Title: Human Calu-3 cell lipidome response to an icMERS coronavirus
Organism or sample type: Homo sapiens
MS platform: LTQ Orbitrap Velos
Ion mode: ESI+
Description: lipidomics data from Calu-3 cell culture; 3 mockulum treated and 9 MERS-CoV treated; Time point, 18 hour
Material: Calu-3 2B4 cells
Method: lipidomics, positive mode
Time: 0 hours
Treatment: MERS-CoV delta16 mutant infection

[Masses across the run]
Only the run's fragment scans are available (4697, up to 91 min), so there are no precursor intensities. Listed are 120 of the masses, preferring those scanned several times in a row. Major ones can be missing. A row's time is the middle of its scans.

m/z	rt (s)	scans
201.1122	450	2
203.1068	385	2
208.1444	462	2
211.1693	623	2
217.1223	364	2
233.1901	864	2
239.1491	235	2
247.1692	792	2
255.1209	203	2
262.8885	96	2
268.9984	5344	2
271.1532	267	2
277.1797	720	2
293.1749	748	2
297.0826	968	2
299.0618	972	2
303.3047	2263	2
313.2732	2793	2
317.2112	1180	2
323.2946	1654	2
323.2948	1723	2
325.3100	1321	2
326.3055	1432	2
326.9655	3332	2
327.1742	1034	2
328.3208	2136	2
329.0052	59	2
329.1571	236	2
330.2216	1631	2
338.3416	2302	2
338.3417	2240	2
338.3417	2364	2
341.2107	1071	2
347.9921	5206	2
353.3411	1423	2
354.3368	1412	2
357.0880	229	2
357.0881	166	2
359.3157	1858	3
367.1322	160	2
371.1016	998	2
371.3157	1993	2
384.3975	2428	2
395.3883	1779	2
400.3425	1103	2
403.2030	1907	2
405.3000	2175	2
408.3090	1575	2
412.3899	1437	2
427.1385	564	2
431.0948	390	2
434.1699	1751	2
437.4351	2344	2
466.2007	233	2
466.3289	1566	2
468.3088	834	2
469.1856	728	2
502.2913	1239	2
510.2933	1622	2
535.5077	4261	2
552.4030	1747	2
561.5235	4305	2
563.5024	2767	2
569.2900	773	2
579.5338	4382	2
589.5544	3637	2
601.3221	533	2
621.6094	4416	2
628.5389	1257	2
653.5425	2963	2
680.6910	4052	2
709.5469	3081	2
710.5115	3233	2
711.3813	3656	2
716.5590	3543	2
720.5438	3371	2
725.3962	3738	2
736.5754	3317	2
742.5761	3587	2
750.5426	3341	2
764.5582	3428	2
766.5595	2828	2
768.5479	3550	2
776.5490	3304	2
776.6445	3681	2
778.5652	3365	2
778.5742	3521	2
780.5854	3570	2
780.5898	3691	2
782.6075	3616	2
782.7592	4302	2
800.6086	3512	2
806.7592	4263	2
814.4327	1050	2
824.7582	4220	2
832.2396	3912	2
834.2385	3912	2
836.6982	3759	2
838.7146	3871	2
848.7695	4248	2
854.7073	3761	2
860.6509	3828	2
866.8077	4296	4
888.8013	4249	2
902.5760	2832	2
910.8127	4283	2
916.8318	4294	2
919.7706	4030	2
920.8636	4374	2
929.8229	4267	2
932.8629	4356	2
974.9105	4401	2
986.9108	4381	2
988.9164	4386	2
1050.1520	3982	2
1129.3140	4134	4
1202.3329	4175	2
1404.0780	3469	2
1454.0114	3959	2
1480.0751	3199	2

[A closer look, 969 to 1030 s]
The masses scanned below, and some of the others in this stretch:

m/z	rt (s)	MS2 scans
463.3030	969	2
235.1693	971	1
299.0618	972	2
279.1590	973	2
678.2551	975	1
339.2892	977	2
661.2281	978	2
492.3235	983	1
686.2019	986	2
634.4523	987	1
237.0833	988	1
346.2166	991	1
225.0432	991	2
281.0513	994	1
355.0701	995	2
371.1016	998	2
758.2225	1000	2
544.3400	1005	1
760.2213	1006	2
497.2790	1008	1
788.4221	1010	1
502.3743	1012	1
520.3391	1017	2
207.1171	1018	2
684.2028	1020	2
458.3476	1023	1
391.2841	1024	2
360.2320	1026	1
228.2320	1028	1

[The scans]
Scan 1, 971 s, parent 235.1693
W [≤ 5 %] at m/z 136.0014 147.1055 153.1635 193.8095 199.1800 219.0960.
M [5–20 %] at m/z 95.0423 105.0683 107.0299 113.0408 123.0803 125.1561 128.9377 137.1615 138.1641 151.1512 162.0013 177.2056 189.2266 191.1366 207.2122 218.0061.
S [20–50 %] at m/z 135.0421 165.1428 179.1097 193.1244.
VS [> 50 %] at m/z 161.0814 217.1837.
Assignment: Best ion formula, uncertain: C15H23O2+. Much of the strong signal is not assigned to this ion.

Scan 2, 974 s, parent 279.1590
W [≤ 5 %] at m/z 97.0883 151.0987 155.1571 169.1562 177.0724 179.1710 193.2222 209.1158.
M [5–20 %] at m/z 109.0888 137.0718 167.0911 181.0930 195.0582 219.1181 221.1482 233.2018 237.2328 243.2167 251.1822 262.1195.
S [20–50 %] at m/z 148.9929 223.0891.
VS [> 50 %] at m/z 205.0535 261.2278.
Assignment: The ion is C16H23O4+. A better scan would help confirm this. Much of the strong signal is not assigned to this ion.

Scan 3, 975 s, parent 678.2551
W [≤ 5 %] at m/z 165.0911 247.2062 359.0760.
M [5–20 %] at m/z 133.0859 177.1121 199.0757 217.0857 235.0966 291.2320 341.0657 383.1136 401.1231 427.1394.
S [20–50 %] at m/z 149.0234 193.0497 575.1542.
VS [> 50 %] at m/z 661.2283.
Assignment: C36H40NO12+; most likely C36H36O12 as [M+NH4]+. No structure assigned. Estimated probability 0.71.
Candidates for C36H36O12 [M+NH4]+, with the chance of each: CC1(C)COC(=O)c2ccc(cc2)C(=O)OCCOC(=O)c2ccc(cc2)C(=O)OCC(C)(C)COC(=O)c2ccc(cc2)C(=O)OC1 (in silico), p=0.06; CC1(C)COC(=O)c2cccc(c2)C(=O)OCCOC(=O)c2cccc(c2)C(=O)OCC(C)(C)COC(=O)c2cccc(c2)C(=O)OC1 (in silico), p=0.05; other, p=0.89
Peak formulas, by exact mass: 133.0859 C6H13O3+; 149.0234 C8H5O3+; 165.0911 C10H13O2+; 177.1121 C8H17O4+; 193.0497 C10H9O4+; 199.0757 C13H11O2+; 217.0857 C13H13O3+; 235.0966 C13H15O4+; 247.2062 C17H27O+; 291.2320 C19H31O2+; 341.0657 C18H13O7+; 359.0760 C18H15O8+; 383.1136 C21H19O7+; 401.1231 C21H21O8+; 427.1394 C23H23O8+; 575.1542 C31H27O11+ (loss of C5H13NO); 661.2283 C36H37O12+ (loss of NH3)

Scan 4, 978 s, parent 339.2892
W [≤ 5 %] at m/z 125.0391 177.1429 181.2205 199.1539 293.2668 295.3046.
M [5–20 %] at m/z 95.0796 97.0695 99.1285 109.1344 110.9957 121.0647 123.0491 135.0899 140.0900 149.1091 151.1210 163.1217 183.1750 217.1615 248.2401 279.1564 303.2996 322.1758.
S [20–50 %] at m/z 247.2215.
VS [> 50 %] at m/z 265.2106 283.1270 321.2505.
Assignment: The ion is C21H39O3+. A better scan would help confirm this. Much of the strong signal is not assigned to this ion.

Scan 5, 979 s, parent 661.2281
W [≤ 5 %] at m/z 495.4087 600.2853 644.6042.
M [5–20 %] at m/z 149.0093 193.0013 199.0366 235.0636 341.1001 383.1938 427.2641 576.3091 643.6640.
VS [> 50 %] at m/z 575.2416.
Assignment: Elutes with scan 3, and the two masses fit one molecule, C36H36O12, as [M+NH4]+ there and [M+H]+ here. So this ion is probably C36H37O12+.

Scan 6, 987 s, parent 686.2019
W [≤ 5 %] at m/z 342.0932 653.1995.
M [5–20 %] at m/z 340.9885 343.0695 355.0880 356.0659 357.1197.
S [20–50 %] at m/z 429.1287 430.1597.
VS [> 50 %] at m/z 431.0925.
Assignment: Likely siloxane background ion. A better scan would help confirm this. Estimated probability 0.93.

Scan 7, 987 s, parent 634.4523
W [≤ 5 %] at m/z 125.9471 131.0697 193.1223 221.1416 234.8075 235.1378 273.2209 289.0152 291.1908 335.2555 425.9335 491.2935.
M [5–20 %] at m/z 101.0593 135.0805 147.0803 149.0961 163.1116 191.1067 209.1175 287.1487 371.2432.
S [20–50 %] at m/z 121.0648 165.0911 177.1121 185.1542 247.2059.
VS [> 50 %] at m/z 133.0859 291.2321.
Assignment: [M+NH4]+ of C33H60O10; best candidate, uncertain: Nonoxynol-9, CCCCCCCCCc1ccc(OCCOCCOCCOCCOCCOCCOCCOCCOCCO)cc1. Estimated probability 0.51. Class: Phenol ethers.
Candidates for C33H60O10 [M+NH4]+, with the chance of each: Nonoxynol-9, CCCCCCCCCc1ccc(OCCOCCOCCOCCOCCOCCOCCOCCOCCO)cc1, p=0.51; CCC(C)CCC(CC)c1ccc(OCCOCCOCCOCCOCCOCCOCCOCCOCCO)cc1, p=0.07; CCC(C)CC(C)(CC)c1ccc(OCCOCCOCCOCCOCCOCCOCCOCCOCCO)cc1, p=0.06; CCCCCCC(C)(C)c1ccc(OCCOCCOCCOCCOCCOCCOCCOCCOCCO)cc1, p=0.05; other, p=0.31
Peak formulas, by exact mass: 101.0593 C5H9O2+; 121.0648 C8H9O+; 133.0859 C6H13O3+; 135.0805 C9H11O+; 147.0803 C10H11O+; 149.0961 C10H13O+; 163.1116 C11H15O+; 165.0911 C10H13O2+; 177.1121 C8H17O4+; 185.1542 C11H21O2+; 191.1067 C12H15O2+; 209.1175 C12H17O3+; 247.2059 C17H27O+; 273.2209 C19H29O+; 287.1487 C14H23O6+; 291.2321 C19H31O2+; 371.2432 C20H35O6+

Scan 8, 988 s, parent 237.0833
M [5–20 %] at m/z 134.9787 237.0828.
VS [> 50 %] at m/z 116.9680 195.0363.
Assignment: Likely inorganic or metal-containing ion. Estimated probability 0.93.

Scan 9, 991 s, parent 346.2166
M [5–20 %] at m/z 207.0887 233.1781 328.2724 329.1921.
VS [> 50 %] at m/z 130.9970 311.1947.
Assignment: Best ion formula, uncertain: C24H28NO+. A better scan would help confirm this. Much of the strong signal is not assigned to this ion.

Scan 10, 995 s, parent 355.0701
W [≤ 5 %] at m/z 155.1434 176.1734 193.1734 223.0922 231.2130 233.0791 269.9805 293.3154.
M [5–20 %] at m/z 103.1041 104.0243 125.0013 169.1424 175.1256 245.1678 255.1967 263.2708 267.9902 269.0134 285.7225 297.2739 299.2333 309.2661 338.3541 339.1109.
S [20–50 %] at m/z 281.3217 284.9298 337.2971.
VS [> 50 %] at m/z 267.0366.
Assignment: Likely siloxane background ion. A better scan would help confirm this. Estimated probability 0.93.

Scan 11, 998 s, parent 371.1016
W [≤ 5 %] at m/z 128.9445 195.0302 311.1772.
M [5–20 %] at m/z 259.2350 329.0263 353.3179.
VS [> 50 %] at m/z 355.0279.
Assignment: Likely siloxane background ion. A better scan would help confirm this. Estimated probability 0.93.

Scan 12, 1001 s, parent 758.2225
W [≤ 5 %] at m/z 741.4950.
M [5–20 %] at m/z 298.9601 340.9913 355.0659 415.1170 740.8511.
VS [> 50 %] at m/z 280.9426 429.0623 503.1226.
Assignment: Likely siloxane background ion. A better scan would help confirm this. Estimated probability 0.93.

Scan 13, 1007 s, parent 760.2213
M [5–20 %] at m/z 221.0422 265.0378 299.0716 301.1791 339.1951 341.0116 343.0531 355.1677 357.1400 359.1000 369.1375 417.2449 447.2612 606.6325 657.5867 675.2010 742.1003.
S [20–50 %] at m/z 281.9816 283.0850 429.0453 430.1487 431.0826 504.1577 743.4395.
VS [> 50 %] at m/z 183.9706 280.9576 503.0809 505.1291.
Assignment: Likely siloxane background ion. A better scan would help confirm this. Estimated probability 0.93.

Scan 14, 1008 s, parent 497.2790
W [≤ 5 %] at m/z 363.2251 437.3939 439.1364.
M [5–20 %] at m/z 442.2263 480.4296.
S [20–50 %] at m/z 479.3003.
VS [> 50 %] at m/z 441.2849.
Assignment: Best ion formula, uncertain: C28H43NaO4P+. Another ion of the same compound would help confirm this.

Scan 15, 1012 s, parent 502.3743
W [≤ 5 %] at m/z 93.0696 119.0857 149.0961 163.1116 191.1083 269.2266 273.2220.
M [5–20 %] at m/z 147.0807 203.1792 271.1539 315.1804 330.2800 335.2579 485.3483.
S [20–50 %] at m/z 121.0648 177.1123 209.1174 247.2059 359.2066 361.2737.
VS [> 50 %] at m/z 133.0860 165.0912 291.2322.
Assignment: Tentatively CCCCCCCCCc1ccc(OCCOCCOCCOCCOCCOCCO)cc1 or a related isomer (C27H48O7, [M+NH4]+). Estimated probability 0.51.
Candidates for C27H48O7 [M+NH4]+, with the chance of each: CCCCCCCCCc1ccc(OCCOCCOCCOCCOCCOCCO)cc1, p=0.37; CCCCCCC(C)(C)c1ccc(OCCOCCOCCOCCOCCOCCO)cc1, p=0.29; CCC(C)CCC(CC)c1ccc(OCCOCCOCCOCCOCCOCCO)cc1, p=0.04; other, p=0.30
Peak formulas, by exact mass: 119.0857 C9H11+; 121.0648 C8H9O+; 147.0807 C10H11O+; 163.1116 C11H15O+; 165.0912 C10H13O2+; 203.1792 C15H23+; 209.1174 C12H17O3+; 247.2059 C17H27O+; 271.1539 C14H23O5+; 273.2220 C19H29O+; 315.1804 C16H27O6+ (loss of C11H25NO); 359.2066 C18H31O7+ (loss of C9H21N); 485.3483 C27H49O7+ (loss of NH3)

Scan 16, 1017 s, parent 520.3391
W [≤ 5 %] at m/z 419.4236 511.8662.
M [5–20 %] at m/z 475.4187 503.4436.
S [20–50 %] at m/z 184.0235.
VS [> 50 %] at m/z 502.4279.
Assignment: The ion is C26H51NO7P+. A better scan would help confirm this. Much of the strong signal is not assigned to this ion.

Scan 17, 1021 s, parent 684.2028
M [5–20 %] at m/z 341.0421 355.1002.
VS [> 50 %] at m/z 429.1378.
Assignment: Likely siloxane background ion. A better scan would help confirm this. Estimated probability 0.93.

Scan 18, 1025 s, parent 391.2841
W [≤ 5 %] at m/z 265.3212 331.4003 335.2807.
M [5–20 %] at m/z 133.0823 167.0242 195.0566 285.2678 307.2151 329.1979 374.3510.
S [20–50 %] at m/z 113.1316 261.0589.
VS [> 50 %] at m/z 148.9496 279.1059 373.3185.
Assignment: Best ion formula, uncertain: C24H39O4+. A better scan would help confirm this. Much of the strong signal is not assigned to this ion.

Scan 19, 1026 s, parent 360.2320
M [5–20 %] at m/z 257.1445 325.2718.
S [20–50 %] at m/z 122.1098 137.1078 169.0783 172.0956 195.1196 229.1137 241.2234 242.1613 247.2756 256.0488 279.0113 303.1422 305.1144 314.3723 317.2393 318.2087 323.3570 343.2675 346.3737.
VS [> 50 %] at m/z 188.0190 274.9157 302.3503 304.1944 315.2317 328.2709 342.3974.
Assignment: Fragments with one fitting formula: 137.1078 C8H13N2+.

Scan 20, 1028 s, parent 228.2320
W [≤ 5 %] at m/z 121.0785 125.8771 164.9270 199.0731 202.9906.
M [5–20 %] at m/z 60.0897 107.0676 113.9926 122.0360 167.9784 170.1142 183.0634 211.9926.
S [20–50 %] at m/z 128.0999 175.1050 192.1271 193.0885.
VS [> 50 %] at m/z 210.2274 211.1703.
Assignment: Best ion formula, uncertain: C14H30NO+. A better scan would help confirm this.

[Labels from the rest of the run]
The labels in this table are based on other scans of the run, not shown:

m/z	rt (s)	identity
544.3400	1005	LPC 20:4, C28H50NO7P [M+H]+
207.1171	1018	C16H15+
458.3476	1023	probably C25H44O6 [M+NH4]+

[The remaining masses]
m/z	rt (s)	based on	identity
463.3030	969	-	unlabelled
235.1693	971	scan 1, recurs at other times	tentatively C15H23O2+ (the spectrum may be mixed) (perhaps background, or a peak's tail)
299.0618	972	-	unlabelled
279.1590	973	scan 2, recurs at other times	probably C16H23O4+ (the spectrum may be mixed) (perhaps background, or a peak's tail)
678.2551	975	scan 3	probably C36H36O12 [M+NH4]+
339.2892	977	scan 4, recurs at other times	probably C21H39O3+ (the spectrum may be mixed) (perhaps background, or a peak's tail)
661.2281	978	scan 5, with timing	probably [M+H]+ of the molecule that gives 678.2551 (C36H36O12)
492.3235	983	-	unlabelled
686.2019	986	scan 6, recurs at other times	probably a siloxane background ion (perhaps background, or a peak's tail)
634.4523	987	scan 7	tentatively Nonoxynol-9, C33H60O10 [M+NH4]+, usually a lab contaminant
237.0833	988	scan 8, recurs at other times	probably an inorganic or metal-containing ion (perhaps background, or a peak's tail)
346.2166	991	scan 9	tentatively C24H28NO+ (the spectrum may be mixed)
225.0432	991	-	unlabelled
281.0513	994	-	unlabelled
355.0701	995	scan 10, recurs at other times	probably a siloxane background ion (perhaps background, or a peak's tail)
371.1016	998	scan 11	probably a siloxane background ion
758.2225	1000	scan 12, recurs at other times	probably a siloxane background ion (perhaps background, or a peak's tail)
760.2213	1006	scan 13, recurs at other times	probably a siloxane background ion (perhaps background, or a peak's tail)
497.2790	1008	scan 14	tentatively C28H43NaO4P+
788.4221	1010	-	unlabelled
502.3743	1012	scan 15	tentatively CCCCCCCCCc1ccc(OCCOCCOCCOCCOCCOCCO)cc1 or an isomer, C27H48O7 [M+NH4]+, usually a lab contaminant
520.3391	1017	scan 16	probably C26H51NO7P+ (the spectrum may be mixed)
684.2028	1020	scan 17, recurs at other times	probably a siloxane background ion (perhaps background, or a peak's tail)
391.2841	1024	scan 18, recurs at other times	tentatively C24H39O4+ (the spectrum may be mixed) (perhaps background, or a peak's tail)
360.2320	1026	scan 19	unlabelled
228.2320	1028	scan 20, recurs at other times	tentatively C14H30NO+ (perhaps background, or a peak's tail)

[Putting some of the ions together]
- At 975 s, 2 masses probably come from one molecule, C36H36O12: 678.2551 [M+NH4]+ and 661.2281 [M+H]+.